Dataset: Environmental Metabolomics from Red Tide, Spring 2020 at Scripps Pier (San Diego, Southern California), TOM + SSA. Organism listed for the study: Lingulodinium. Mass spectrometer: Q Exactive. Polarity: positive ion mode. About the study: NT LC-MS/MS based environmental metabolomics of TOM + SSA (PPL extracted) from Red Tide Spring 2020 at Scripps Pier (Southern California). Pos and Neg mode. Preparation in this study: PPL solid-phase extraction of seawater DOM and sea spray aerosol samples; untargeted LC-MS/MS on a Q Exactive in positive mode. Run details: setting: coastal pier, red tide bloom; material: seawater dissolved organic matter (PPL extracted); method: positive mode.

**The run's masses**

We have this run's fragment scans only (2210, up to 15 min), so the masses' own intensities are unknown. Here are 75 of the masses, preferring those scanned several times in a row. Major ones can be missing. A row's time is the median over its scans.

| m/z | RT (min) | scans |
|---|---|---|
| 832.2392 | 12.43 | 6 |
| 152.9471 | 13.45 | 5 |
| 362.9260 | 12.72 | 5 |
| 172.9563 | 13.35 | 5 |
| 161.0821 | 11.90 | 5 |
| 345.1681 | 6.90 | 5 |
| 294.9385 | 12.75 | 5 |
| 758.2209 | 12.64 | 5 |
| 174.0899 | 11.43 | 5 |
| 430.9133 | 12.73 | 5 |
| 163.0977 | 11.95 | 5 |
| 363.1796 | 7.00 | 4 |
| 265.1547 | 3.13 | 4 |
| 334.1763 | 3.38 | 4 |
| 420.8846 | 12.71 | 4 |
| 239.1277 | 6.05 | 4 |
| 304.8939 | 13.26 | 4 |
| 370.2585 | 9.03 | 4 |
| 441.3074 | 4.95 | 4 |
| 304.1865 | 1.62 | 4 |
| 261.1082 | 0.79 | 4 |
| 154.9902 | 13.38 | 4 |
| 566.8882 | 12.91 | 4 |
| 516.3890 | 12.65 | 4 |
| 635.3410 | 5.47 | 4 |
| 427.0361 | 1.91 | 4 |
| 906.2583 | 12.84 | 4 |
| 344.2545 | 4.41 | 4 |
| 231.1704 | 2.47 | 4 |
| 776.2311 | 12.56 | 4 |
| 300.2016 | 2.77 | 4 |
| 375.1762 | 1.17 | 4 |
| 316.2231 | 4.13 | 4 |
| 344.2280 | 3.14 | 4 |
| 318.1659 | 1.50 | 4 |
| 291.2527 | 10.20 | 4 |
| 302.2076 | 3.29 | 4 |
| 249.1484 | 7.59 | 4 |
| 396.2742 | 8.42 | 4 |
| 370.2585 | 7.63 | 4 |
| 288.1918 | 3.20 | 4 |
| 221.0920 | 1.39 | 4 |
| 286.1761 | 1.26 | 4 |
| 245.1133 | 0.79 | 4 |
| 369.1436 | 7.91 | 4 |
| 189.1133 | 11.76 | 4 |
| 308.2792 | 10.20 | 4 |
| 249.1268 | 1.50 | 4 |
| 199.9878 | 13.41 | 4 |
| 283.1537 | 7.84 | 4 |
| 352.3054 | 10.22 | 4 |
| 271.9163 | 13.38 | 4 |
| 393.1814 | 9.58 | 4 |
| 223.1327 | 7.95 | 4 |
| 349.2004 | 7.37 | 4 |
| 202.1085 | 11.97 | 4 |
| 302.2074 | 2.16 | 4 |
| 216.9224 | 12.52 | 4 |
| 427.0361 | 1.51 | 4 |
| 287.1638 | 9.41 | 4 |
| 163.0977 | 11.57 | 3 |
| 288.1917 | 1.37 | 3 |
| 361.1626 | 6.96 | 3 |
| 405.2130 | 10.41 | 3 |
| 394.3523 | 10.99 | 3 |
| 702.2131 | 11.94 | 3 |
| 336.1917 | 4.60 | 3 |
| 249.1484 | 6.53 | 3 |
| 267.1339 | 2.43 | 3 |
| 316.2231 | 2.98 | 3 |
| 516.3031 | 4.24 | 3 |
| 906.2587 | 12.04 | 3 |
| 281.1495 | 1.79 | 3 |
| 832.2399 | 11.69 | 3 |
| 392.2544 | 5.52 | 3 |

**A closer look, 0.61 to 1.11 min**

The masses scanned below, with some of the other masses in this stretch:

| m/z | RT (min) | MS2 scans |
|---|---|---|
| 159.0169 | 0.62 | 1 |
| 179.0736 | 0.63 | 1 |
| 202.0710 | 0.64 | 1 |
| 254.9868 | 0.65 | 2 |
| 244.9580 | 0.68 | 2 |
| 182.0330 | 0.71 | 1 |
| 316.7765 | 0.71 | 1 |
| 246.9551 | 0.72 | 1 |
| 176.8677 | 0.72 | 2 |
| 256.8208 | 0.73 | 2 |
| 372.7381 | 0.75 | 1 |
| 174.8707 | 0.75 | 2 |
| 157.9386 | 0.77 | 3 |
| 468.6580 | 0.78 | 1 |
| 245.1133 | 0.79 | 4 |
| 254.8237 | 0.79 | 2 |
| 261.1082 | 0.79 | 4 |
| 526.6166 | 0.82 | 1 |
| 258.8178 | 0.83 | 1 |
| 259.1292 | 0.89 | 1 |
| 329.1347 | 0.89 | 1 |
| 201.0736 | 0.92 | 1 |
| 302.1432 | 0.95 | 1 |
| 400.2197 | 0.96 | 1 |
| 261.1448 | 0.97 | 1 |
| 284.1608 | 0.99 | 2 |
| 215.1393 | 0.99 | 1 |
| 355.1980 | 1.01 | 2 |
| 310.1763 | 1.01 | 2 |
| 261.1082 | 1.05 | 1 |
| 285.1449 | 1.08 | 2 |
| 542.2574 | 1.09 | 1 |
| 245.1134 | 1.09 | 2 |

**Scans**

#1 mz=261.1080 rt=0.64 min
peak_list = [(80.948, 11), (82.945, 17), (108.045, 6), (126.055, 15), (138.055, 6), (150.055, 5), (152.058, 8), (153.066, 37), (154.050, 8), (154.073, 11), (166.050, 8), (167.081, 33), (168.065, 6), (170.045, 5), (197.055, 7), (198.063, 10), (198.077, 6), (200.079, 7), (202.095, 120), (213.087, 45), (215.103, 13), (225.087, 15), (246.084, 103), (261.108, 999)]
Fragments: 213.087 C9H13N2O4+, 167.081 C8H11N2O2+, 153.066 C7H9N2O2+, 126.055 C6H8NO2+. Likely formula C10H16N2O6 ([M+H]+, ion C10H17N2O6+).
Candidates for C10H16N2O6 [M+H]+, with the chance of each: COC1=C(N)CC(O)(CO)C(O)C1=NCC(=O)O (in silico) 12%; COC1=C(N)C(O)C(O)(CO)CC1=NCC(=O)O (in silico) 7%; not listed 81%

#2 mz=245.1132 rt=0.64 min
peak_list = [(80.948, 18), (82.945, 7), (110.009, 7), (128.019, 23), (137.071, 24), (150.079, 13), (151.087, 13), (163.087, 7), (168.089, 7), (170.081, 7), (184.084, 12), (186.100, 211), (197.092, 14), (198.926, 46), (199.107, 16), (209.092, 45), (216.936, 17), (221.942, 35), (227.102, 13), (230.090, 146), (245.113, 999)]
Precursor loses 2 H2O to 209.092. Peaks explained: 227.102 C10H15N2O4+, 209.092 C10H13N2O3+, 199.107 C9H15N2O3+, 197.092 C9H13N2O3+, 151.087 C8H11N2O+, 137.071 C7H9N2O+. [M+H]+ of C10H16N2O5, probably Palythine, COC1=C(NCC(=O)O)CC(O)(CO)CC1=N. Likely class: Carboxylic acids and derivatives.
Candidates for C10H16N2O5 [M+H]+, with the chance of each: Palythine, COC1=C(NCC(=O)O)CC(O)(CO)CC1=N 78%; not listed 22%

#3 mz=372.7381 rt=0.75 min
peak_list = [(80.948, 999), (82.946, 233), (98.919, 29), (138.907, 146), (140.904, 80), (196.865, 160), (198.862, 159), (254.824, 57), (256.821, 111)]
Reads as inorganic or metal-containing ion.

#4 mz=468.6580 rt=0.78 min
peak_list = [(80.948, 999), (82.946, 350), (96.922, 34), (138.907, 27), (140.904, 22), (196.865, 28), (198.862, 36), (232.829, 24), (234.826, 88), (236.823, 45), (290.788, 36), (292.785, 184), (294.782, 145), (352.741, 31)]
Reads as inorganic or metal-containing ion.

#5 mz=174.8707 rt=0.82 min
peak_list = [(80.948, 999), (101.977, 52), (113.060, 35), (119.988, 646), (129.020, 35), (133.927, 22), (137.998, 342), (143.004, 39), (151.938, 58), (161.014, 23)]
Reads as inorganic or metal-containing ion.

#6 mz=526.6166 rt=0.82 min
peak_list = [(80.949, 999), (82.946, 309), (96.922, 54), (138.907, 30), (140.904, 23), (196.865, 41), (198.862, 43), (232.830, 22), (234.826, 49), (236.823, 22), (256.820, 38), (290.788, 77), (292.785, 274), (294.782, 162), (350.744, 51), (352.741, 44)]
Reads as inorganic or metal-containing ion.

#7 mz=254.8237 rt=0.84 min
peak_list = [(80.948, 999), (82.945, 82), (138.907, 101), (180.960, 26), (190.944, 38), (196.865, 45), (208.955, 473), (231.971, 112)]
Reads as inorganic or metal-containing ion.

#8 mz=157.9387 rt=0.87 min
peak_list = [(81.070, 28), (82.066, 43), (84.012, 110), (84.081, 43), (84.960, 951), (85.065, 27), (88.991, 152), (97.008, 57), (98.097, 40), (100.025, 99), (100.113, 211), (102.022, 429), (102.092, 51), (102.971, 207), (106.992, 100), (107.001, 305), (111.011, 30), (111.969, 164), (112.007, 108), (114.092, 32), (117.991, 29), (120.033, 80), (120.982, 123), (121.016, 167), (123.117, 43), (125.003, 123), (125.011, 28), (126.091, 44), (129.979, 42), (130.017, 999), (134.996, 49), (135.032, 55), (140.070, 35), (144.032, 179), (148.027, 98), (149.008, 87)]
Reads as inorganic or metal-containing ion. This scan alone may not settle the call.

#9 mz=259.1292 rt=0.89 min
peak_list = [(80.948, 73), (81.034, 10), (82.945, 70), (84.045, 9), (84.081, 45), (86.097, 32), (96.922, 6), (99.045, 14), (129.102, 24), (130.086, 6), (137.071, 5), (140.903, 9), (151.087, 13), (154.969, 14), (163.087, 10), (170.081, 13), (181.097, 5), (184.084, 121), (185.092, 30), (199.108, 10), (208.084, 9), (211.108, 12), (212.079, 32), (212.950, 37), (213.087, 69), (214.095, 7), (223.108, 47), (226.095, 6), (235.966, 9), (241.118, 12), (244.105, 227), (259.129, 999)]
Fragments: 223.108 C11H15N2O3+, 213.087 C9H13N2O4+, 86.097 C5H12N+, 84.081 C5H10N+. Likely formula C11H18N2O5 ([M+H]+, ion C11H19N2O5+).
Candidates for C11H18N2O5 [M+H]+, with the chance of each: aplysiapalythine C, CN=C1CC(O)(CO)CC(NCC(=O)O)=C1OC 29%; COC1=C(NC=C(O)CO)CC(O)(CO)CC1=N (in silico) 6%; not listed 65%

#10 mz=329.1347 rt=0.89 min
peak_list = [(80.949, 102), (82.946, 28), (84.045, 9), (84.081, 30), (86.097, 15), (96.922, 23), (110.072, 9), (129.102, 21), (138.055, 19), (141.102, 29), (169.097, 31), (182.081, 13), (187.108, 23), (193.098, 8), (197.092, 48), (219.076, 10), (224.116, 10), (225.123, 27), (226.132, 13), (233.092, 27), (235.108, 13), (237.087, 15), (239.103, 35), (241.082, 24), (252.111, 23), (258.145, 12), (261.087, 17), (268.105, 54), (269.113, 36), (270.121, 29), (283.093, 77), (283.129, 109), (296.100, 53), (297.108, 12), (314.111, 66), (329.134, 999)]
Precursor loses CH2O2 to 283.129, C2H6O to 283.093, C2H4O2 to 269.113, C5H8O4 to 197.092. Fragments: 283.129 C13H19N2O5+, 283.093 C12H15N2O6+, 197.092 C9H13N2O3+. Tentatively CC=C(NC1=C(OC)C(=NCC(=O)O)CC(O)(CO)C1)C(=O)O (C14H20N2O7, [M+H]+). Likely class: Carboxylic acids and derivatives.
Candidates for C14H20N2O7 [M+H]+, with the chance of each: CC=C(NC1=C(OC)C(=NCC(=O)O)CC(O)(CO)C1)C(=O)O 55%; COC1=C(NCC(=O)O)CC(=CO)C=C1NC(C(=O)O)C(C)O 9%; not listed 36%

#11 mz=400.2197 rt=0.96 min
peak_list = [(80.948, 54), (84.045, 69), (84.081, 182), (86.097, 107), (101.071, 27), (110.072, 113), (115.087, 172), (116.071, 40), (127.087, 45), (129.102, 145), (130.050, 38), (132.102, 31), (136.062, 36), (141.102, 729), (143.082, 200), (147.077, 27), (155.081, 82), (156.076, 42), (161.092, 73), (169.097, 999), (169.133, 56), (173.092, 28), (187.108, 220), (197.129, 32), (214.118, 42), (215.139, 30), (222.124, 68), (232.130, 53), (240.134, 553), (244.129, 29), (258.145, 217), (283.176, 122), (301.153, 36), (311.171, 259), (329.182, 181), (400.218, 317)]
Fragment formulas: 169.097 C8H13N2O2+, 141.102 C7H13N2O+. Ion formula probably C17H30N5O6+.

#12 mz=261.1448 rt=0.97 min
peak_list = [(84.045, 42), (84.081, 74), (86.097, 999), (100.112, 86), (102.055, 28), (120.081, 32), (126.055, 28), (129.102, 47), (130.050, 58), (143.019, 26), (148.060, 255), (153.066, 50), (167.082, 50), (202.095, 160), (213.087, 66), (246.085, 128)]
Fragments: 148.060 C5H10NO4+, 86.097 C5H12N+, 84.081 C5H10N+. Formula C11H20N2O5, ion [M+H]+. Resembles Leu-Glu (C(CC(=O)O)C(NC(=O)C(N)CC(C)C)C(=O)O) but not peak for peak; possibly an isomer. The spectrum does not separate it from Isoleucylglutamate (CCC(C)C(N)C(=O)NC(CCC(=O)O)C(=O)O). (Organic acids and derivatives / Carboxylic acids and derivatives)

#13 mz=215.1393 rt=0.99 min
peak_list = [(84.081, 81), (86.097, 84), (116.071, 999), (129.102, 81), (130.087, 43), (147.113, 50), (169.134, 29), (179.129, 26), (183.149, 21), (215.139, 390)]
Fragments: 129.102 C6H13N2O+, 116.071 C5H10NO2+, 86.097 C5H12N+. Likely formula C10H18N2O3 ([M+H]+, ion C10H19N2O3+). Likely class: Carboxylic acids and derivatives.

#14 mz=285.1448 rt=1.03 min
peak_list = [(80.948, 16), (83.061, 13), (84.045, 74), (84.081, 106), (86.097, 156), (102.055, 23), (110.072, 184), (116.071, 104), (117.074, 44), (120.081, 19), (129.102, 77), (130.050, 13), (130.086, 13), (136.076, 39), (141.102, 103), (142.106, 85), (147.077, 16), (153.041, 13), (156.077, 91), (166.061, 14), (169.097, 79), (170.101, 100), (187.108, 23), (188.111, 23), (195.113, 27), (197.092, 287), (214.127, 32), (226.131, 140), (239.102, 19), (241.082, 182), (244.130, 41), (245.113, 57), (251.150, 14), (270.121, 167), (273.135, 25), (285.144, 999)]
Tentatively Palythene, CC=CNC1=C(OC)C(=NCC(=O)O)CC(O)(CO)C1 (C13H20N2O5, [M+H]+). Likely class: Carboxylic acids and derivatives.
Candidates for C13H20N2O5 [M+H]+, with the chance of each: Palythene, CC=CNC1=C(OC)C(=NCC(=O)O)CC(O)(CO)C1 62%; not listed 38%

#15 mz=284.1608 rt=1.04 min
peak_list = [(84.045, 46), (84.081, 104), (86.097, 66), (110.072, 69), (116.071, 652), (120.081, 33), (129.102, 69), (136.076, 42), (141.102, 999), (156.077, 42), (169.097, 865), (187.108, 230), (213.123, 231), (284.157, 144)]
Assigned product ions: 169.097 C8H13N2O2+, 141.102 C7H13N2O+, 116.071 C5H10NO2+. Likely formula C13H21N3O4 ([M+H]+, ion C13H22N3O4+).
Candidates for C13H21N3O4 [M+H]+, with the chance of each: Ala-Pro-Pro, CC(N)C(=O)N1CCCC1C(=O)N1CCCC1C(=O)O 34%; Pro-Ala-Pro, CC(NC(=O)C1CCCN1)C(=O)N1CCCC1C(=O)O 6%; not listed 60%

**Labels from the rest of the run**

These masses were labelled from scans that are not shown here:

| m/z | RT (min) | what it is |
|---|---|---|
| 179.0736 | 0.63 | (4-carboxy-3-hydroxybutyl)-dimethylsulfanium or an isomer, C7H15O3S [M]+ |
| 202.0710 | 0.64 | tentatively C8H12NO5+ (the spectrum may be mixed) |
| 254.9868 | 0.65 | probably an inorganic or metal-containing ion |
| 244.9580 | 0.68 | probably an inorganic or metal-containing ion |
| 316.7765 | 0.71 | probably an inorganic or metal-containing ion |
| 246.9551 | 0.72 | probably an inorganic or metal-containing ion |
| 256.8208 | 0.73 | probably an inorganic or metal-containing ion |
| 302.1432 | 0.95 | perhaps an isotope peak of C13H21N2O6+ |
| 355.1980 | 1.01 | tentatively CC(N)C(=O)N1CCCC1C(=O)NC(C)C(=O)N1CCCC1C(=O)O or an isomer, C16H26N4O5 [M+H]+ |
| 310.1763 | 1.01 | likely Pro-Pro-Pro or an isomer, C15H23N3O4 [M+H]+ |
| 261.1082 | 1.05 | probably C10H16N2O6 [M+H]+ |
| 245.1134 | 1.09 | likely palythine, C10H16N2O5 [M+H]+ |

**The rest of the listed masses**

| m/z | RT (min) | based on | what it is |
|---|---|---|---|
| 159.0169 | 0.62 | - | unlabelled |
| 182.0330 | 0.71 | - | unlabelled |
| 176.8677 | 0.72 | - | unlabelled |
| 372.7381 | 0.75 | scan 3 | probably an inorganic or metal-containing ion |
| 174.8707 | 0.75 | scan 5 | probably an inorganic or metal-containing ion |
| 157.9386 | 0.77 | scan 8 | probably an inorganic or metal-containing ion |
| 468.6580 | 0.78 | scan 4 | probably an inorganic or metal-containing ion |
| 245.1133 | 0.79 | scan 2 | likely Palythine, C10H16N2O5 [M+H]+ |
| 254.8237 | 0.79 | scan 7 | probably an inorganic or metal-containing ion |
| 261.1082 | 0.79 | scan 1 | probably C10H16N2O6 [M+H]+ |
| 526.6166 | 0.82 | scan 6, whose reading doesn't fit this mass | unlabelled |
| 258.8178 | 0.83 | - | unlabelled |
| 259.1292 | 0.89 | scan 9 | probably C11H18N2O5 [M+H]+ |
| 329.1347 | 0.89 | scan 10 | tentatively CC=C(NC1=C(OC)C(=NCC(=O)O)CC(O)(CO)C1)C(=O)O, C14H20N2O7 [M+H]+ |
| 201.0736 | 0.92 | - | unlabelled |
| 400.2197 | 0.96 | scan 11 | tentatively C17H30N5O6+ |
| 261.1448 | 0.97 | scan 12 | tentatively Leu-Glu or an isomer, C11H20N2O5 [M+H]+ |
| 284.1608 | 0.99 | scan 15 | probably C13H21N3O4 [M+H]+ |
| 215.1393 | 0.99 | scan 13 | probably C10H18N2O3 [M+H]+ |
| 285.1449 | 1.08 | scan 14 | tentatively Palythene, C13H20N2O5 [M+H]+ |
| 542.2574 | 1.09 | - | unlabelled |